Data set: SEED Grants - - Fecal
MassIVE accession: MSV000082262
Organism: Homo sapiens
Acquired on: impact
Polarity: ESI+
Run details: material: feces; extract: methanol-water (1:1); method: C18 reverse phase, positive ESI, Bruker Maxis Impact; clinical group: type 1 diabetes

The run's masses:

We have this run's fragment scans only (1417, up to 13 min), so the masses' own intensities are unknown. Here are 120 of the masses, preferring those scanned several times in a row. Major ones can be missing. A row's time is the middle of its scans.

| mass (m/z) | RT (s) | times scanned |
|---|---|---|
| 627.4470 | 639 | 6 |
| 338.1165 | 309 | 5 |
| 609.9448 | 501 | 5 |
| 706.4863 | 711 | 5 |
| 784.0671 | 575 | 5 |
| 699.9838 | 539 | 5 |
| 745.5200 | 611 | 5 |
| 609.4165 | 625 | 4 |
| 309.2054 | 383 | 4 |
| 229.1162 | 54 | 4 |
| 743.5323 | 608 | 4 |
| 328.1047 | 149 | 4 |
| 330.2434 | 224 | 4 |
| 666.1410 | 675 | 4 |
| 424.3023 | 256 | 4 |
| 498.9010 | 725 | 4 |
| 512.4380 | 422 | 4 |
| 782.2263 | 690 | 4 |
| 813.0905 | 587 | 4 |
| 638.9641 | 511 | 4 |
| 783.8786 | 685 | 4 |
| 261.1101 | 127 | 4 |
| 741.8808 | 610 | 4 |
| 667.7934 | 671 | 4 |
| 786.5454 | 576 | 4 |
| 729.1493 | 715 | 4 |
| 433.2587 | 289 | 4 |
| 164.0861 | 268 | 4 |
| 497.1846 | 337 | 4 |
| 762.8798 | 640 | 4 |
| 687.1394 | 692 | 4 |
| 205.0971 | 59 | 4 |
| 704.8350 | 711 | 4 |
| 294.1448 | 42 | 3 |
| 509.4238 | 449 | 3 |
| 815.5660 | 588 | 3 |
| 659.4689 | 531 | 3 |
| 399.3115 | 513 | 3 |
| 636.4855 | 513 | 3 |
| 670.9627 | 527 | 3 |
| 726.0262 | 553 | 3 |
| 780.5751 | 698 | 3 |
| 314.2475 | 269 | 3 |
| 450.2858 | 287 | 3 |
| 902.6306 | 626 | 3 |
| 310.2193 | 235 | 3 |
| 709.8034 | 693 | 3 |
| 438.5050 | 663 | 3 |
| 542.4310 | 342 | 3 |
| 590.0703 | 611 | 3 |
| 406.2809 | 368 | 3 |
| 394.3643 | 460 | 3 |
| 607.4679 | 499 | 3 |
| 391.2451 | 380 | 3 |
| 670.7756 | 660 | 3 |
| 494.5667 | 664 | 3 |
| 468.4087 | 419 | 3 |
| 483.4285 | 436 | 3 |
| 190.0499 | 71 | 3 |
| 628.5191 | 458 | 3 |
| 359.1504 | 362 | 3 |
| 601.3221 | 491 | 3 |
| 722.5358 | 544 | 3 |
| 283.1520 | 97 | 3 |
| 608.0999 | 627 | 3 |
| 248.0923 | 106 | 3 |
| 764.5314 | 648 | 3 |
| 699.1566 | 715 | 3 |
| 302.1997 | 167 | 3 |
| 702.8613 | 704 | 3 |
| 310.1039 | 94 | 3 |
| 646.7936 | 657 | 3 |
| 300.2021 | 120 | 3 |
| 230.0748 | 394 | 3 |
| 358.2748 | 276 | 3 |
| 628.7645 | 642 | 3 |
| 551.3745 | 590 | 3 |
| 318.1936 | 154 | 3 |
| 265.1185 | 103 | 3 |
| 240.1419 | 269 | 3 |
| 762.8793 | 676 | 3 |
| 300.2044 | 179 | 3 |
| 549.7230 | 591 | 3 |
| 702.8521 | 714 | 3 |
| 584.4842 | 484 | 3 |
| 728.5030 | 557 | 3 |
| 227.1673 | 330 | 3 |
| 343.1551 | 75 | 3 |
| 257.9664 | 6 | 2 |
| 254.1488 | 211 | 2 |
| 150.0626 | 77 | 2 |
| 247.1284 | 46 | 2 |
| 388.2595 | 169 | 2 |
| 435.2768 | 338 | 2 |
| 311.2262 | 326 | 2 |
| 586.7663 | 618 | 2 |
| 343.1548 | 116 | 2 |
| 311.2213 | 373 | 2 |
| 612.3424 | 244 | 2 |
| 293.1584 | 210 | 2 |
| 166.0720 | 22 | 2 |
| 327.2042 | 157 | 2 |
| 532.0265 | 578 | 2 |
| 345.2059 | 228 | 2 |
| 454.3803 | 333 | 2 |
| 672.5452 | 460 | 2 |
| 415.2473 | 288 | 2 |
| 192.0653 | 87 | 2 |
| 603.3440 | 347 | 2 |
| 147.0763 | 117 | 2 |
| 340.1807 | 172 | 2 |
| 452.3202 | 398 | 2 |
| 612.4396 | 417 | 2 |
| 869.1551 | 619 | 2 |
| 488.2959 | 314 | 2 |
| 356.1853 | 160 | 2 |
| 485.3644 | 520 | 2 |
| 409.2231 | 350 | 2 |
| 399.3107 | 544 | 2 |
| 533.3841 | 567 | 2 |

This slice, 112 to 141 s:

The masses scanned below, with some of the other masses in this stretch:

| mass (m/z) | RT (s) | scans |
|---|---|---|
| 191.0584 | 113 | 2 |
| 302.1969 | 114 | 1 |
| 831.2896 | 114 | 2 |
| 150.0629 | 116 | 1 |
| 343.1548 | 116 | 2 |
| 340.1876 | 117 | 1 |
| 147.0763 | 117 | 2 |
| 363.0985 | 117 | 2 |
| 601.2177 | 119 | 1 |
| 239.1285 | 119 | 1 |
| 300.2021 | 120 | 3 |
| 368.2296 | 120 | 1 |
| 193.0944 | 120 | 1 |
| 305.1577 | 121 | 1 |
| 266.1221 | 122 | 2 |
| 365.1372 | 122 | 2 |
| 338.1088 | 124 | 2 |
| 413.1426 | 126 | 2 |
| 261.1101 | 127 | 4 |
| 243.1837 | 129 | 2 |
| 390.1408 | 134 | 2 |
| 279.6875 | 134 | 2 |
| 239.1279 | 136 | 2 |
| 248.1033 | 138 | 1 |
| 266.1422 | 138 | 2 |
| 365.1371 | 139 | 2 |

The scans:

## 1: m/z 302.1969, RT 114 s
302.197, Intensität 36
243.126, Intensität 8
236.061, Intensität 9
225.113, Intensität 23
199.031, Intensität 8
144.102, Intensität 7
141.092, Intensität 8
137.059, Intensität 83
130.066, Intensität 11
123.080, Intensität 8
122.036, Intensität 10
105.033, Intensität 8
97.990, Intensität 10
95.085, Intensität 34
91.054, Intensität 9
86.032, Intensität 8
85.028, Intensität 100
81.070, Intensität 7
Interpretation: [M+H]+ of CAR 8:1;O, C15H27NO5 (rule-based lipid annotation).

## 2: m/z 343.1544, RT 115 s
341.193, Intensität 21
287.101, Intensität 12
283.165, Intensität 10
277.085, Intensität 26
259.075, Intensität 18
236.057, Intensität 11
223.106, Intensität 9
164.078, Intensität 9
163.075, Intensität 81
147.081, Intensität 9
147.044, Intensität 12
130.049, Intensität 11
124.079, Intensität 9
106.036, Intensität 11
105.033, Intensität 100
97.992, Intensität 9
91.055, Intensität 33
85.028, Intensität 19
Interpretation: [M+H]+ of C20H22O5; a weak lead is Di(propylene glycol) dibenzoate, CC(COCC(C)OC(=O)c1ccccc1)OC(=O)c1ccccc1 or something close to it. Estimated probability 0.58.
Possible structures for C20H22O5 [M+H]+ (probability): Di(propylene glycol) dibenzoate, CC(COCC(C)OC(=O)c1ccccc1)OC(=O)c1ccccc1: 0.39 | 2-(2-benzoyloxypropoxy)propyl benzoate, CC(COC(=O)c1ccccc1)OCC(C)OC(=O)c1ccccc1: 0.22 | 3-(3-benzoyloxypropoxy)propyl benzoate, O=C(OCCCOCCCOC(=O)c1ccccc1)c1ccccc1: 0.12 | 3-(2-benzoyloxypropoxy)propyl benzoate, CC(COCCCOC(=O)c1ccccc1)OC(=O)c1ccccc1: 0.03 | other: 0.24

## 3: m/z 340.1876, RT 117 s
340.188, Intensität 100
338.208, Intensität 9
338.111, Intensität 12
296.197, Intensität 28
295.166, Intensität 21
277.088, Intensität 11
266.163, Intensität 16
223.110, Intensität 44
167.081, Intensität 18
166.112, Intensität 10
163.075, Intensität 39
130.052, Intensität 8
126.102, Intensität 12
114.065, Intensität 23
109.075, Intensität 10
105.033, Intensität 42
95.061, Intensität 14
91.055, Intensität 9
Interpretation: Losses from the precursor: CO2 to 296.197, CH3NO to 295.166. Low-mass fragments fit 95.061 C5H7N2+.

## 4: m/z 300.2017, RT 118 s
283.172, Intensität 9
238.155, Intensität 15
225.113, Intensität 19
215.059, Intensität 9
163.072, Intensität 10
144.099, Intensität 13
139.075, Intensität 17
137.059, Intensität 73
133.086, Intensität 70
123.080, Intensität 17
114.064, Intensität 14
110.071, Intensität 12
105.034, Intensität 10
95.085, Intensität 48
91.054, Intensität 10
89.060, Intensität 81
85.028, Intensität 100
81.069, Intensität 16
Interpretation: [M+NH4]+ of C12H26O7, probably Hexaethylene glycol, OCCOCCOCCOCCOCCOCCO. This scan alone may not settle the call. Estimated probability 0.79.
Possible structures for C12H26O7 [M+NH4]+ (probability): Hexaethylene glycol, OCCOCCOCCOCCOCCOCCO: 0.79 | other: 0.21

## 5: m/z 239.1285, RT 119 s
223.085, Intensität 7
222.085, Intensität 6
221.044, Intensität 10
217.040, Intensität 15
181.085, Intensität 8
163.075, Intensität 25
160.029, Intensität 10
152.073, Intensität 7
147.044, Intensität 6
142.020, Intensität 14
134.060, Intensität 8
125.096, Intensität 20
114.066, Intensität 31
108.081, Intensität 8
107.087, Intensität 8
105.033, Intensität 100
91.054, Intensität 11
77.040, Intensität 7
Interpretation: Low-mass fragments fit 108.081 C7H10N+. Ranked ion formulas (unconfirmed): C13H19O4+ 0.43.

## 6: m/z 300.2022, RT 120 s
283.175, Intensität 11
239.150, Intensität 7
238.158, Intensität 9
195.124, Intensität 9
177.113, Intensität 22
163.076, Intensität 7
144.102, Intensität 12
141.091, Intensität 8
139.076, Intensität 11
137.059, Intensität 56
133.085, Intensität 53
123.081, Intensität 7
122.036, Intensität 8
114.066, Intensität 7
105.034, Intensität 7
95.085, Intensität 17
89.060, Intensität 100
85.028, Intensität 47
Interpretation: Losses from the precursor: NH3 to 283.175. [M+NH4]+ of C12H26O7, probably Hexaethylene glycol, OCCOCCOCCOCCOCCOCCO. This scan alone may not settle the call. Estimated probability 0.75.
Possible structures for C12H26O7 [M+NH4]+ (probability): Hexaethylene glycol, OCCOCCOCCOCCOCCOCCO: 0.75 | other: 0.25

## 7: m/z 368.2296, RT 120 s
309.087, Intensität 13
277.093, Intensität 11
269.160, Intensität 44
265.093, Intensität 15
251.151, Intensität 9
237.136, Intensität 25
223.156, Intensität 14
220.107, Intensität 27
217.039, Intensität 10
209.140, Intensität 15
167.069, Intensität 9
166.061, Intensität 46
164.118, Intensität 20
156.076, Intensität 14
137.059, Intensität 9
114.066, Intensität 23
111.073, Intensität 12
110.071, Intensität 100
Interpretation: [M+H]+ of C17H29N5O4; a weak lead is CC(C)CC(NC(=O)C(Cc1cnc[nH]1)NC(=O)C(N)C(C)C)C(=O)O or something close to it. Estimated probability 0.51.

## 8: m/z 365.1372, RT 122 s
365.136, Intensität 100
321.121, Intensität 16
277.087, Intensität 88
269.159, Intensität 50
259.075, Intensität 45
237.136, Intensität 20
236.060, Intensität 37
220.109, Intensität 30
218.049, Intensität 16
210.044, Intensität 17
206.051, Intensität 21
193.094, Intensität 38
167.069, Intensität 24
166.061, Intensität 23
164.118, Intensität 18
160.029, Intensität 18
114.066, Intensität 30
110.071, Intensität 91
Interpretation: [M+Na]+ of C20H22O5; a weak lead is Di(propylene glycol) dibenzoate, CC(COCC(C)OC(=O)c1ccccc1)OC(=O)c1ccccc1 or something close to it. This ion alone may not settle the call. Estimated probability 0.50.

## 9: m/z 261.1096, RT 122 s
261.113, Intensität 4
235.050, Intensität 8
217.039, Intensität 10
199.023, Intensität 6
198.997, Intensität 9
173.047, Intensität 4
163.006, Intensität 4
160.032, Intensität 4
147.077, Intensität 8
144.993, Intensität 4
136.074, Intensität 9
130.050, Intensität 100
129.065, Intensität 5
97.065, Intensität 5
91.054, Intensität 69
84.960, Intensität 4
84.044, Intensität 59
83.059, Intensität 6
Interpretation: Unknown.

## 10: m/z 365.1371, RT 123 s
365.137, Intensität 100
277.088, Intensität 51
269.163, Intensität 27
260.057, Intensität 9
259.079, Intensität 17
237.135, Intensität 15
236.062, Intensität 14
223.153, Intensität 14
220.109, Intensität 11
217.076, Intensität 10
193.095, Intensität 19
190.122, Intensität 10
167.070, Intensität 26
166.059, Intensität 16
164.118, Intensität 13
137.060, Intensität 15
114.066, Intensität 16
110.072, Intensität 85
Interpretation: [M+Na]+ of C20H22O5; a weak lead is Di(propylene glycol) dibenzoate, CC(COCC(C)OC(=O)c1ccccc1)OC(=O)c1ccccc1 or something close to it. This ion alone may not settle the call. Estimated probability 0.50.

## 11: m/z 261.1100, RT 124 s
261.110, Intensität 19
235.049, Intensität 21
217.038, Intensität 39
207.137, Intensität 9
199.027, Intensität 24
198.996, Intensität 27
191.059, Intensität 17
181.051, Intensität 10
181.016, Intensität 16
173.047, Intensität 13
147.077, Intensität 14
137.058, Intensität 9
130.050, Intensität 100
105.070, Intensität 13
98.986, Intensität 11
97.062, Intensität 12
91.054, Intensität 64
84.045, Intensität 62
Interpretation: Low-mass fragments fit 84.045 C4H6NO+.

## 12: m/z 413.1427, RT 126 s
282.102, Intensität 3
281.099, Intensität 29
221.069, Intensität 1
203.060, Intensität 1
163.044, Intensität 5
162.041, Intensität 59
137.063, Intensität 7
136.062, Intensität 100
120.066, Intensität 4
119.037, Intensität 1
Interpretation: Neutral formula C15H20N6O8 ([M+H]+); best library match N6-Threonylcarbamoyladenosine, SMILES C(C)(O)C(NC(=O)Nc1ncnc2c1ncn2C1OC(CO)C(O)C1O)C(=O)O.

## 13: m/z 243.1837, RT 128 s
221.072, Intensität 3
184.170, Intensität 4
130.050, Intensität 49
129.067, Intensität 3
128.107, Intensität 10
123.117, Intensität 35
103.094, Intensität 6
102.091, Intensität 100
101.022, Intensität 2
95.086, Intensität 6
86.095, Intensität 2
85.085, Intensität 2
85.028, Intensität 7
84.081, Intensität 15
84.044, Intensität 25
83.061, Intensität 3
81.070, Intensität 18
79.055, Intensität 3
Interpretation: Low-mass fragments fit 95.086 C7H11+, 84.081 C5H10N+.

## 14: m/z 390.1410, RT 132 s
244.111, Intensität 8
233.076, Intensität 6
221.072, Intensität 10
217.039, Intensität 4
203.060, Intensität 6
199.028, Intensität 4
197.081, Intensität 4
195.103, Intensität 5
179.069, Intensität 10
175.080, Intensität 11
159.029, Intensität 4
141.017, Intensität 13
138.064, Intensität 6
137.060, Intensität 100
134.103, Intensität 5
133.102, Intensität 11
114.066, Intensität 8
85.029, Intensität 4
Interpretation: Ranked ion formulas (unconfirmed): C20H19F3N3O2+ 0.08.

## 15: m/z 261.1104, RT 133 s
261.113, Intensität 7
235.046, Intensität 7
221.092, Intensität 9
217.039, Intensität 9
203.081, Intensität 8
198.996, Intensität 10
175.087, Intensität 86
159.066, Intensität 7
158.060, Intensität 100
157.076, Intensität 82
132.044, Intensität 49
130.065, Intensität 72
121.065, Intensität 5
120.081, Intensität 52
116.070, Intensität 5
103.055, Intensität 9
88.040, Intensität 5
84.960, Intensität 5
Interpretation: Low-mass fragments fit 116.070 C5H10NO2+.

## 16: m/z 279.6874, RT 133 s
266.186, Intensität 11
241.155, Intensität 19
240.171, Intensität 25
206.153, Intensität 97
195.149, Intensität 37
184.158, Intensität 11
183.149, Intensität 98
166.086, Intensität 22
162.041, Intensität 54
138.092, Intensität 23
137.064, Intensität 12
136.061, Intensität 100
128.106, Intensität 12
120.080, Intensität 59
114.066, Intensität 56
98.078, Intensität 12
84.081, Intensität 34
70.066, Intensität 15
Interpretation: Low-mass fragments fit 70.066 C4H8N+.

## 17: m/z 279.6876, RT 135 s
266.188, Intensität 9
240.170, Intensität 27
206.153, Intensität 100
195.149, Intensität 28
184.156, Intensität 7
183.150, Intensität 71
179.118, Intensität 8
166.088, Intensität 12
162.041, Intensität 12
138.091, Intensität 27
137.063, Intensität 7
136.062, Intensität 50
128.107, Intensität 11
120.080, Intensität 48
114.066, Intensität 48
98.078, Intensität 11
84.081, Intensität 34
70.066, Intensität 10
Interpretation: Low-mass fragments fit 70.066 C4H8N+.

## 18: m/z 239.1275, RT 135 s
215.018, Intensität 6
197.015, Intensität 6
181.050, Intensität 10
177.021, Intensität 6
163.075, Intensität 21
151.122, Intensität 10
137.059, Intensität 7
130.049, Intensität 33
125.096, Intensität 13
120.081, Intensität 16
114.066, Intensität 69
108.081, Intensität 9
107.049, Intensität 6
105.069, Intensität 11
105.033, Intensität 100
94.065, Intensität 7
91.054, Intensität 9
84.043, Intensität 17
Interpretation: Low-mass fragments fit 120.081 C8H10N+, 108.081 C7H10N+, 94.065 C6H8N+, 91.054 C7H7+.

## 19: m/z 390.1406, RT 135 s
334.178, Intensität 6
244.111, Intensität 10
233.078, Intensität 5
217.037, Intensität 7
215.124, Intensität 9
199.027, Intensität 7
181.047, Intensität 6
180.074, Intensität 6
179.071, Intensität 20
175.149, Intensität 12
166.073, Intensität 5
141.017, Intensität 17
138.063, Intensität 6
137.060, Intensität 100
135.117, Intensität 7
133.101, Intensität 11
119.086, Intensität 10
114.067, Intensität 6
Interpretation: Low-mass fragments fit 135.117 C10H15+.

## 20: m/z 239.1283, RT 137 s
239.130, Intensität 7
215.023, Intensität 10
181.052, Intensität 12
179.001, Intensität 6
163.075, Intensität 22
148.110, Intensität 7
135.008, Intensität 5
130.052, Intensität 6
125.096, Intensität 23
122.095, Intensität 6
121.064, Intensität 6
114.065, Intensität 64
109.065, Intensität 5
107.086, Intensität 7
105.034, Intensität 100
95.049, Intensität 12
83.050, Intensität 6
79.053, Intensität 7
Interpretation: Best ion formula, uncertain: C13H19O4+. Estimated probability 0.53.
Possible structures for C13H18O4 [M+H]+ (probability): 4-(2-hydroxyethoxy)butyl benzoate, O=C(OCCCCOCCO)c1ccccc1: 0.10 | 2-(2-hydroxypropoxy)propyl benzoate, CC(O)COC(C)COC(=O)c1ccccc1: 0.04 | other: 0.86

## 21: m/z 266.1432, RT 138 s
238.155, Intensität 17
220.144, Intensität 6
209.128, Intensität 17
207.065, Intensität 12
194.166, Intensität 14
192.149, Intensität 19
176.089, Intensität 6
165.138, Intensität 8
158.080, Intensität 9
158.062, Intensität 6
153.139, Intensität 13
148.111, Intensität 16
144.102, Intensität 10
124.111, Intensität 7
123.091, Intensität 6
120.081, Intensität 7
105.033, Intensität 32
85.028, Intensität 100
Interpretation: Low-mass fragments fit 153.139 C9H17N2+.

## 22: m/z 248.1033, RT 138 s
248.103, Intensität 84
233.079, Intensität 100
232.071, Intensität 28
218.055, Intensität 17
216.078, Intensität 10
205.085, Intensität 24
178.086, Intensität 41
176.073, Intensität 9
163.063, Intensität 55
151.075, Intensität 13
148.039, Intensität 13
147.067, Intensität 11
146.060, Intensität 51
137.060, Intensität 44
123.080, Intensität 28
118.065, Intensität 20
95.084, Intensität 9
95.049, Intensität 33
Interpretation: Likely formula C12H13N3O3 ([M+H]+, ion C12H14N3O3+). Estimated probability 0.93.
Possible structures for C12H13N3O3 [M+H]+ (probability): COc1cc(C=C2C(=O)N=C(N)N2C)ccc1O: 0.30 | other: 0.70

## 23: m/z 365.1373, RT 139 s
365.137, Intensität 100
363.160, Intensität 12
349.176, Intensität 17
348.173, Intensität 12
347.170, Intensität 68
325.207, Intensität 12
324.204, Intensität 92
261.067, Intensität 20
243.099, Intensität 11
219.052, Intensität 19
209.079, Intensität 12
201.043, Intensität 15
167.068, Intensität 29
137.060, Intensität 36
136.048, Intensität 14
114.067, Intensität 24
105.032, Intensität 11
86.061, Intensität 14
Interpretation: Low-mass fragments fit 86.061 C4H8NO+.

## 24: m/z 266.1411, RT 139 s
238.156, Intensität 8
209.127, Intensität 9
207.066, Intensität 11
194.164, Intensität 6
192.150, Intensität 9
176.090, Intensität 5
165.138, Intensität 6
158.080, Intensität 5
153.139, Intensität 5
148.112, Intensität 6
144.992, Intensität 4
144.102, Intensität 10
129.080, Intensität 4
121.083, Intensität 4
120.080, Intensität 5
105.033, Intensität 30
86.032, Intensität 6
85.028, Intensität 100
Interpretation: Composition C14H20NO4+; not identified further. Estimated probability 1.00. Likely class: Benzene and substituted derivatives.

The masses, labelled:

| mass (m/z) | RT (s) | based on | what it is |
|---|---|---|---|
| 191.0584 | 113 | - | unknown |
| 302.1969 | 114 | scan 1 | CAR 8:1;O, C15H27NO5 [M+H]+ |
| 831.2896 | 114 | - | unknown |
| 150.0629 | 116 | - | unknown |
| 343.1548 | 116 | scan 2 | tentatively Di(propylene glycol) dibenzoate or an isomer, C20H22O5 [M+H]+, usually a lab contaminant |
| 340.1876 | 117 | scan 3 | unknown |
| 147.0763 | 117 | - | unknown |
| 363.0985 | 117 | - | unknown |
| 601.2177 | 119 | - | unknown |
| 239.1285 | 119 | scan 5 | unknown |
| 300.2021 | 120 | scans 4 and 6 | likely Hexaethylene glycol, C12H26O7 [M+NH4]+, usually a lab contaminant |
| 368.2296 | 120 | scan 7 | tentatively CC(C)CC(NC(=O)C(Cc1cnc[nH]1)NC(=O)C(N)C(C)C)C(=O)O or an isomer, C17H29N5O4 [M+H]+ |
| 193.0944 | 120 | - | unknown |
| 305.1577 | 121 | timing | probably [M+Na]+ of the molecule that gives 300.2021 (likely Hexaethylene glycol), usually a lab contaminant |
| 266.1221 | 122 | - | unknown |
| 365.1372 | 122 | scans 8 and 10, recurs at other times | tentatively Di(propylene glycol) dibenzoate or an isomer, C20H22O5 [M+Na]+, usually a lab contaminant (perhaps background, or a peak's tail) |
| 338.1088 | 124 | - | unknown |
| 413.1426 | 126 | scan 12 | putatively N6-Threonylcarbamoyladenosine, C15H20N6O8 [M+H]+ |
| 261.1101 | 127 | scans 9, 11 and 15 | unknown |
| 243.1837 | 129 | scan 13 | unknown |
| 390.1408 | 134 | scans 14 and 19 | unknown |
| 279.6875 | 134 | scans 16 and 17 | unknown |
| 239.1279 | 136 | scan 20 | tentatively C13H19O4+ |
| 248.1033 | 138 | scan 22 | probably C12H13N3O3 [M+H]+ |
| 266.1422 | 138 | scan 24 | C14H20NO4+ |
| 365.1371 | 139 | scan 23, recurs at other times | unknown (perhaps background, or a peak's tail) |

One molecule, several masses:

- At 120 s, 2 masses probably come from one molecule, likely Hexaethylene glycol (C12H26O7), usually a lab contaminant: 300.2021 [M+NH4]+ and 305.1577 [M+Na]+.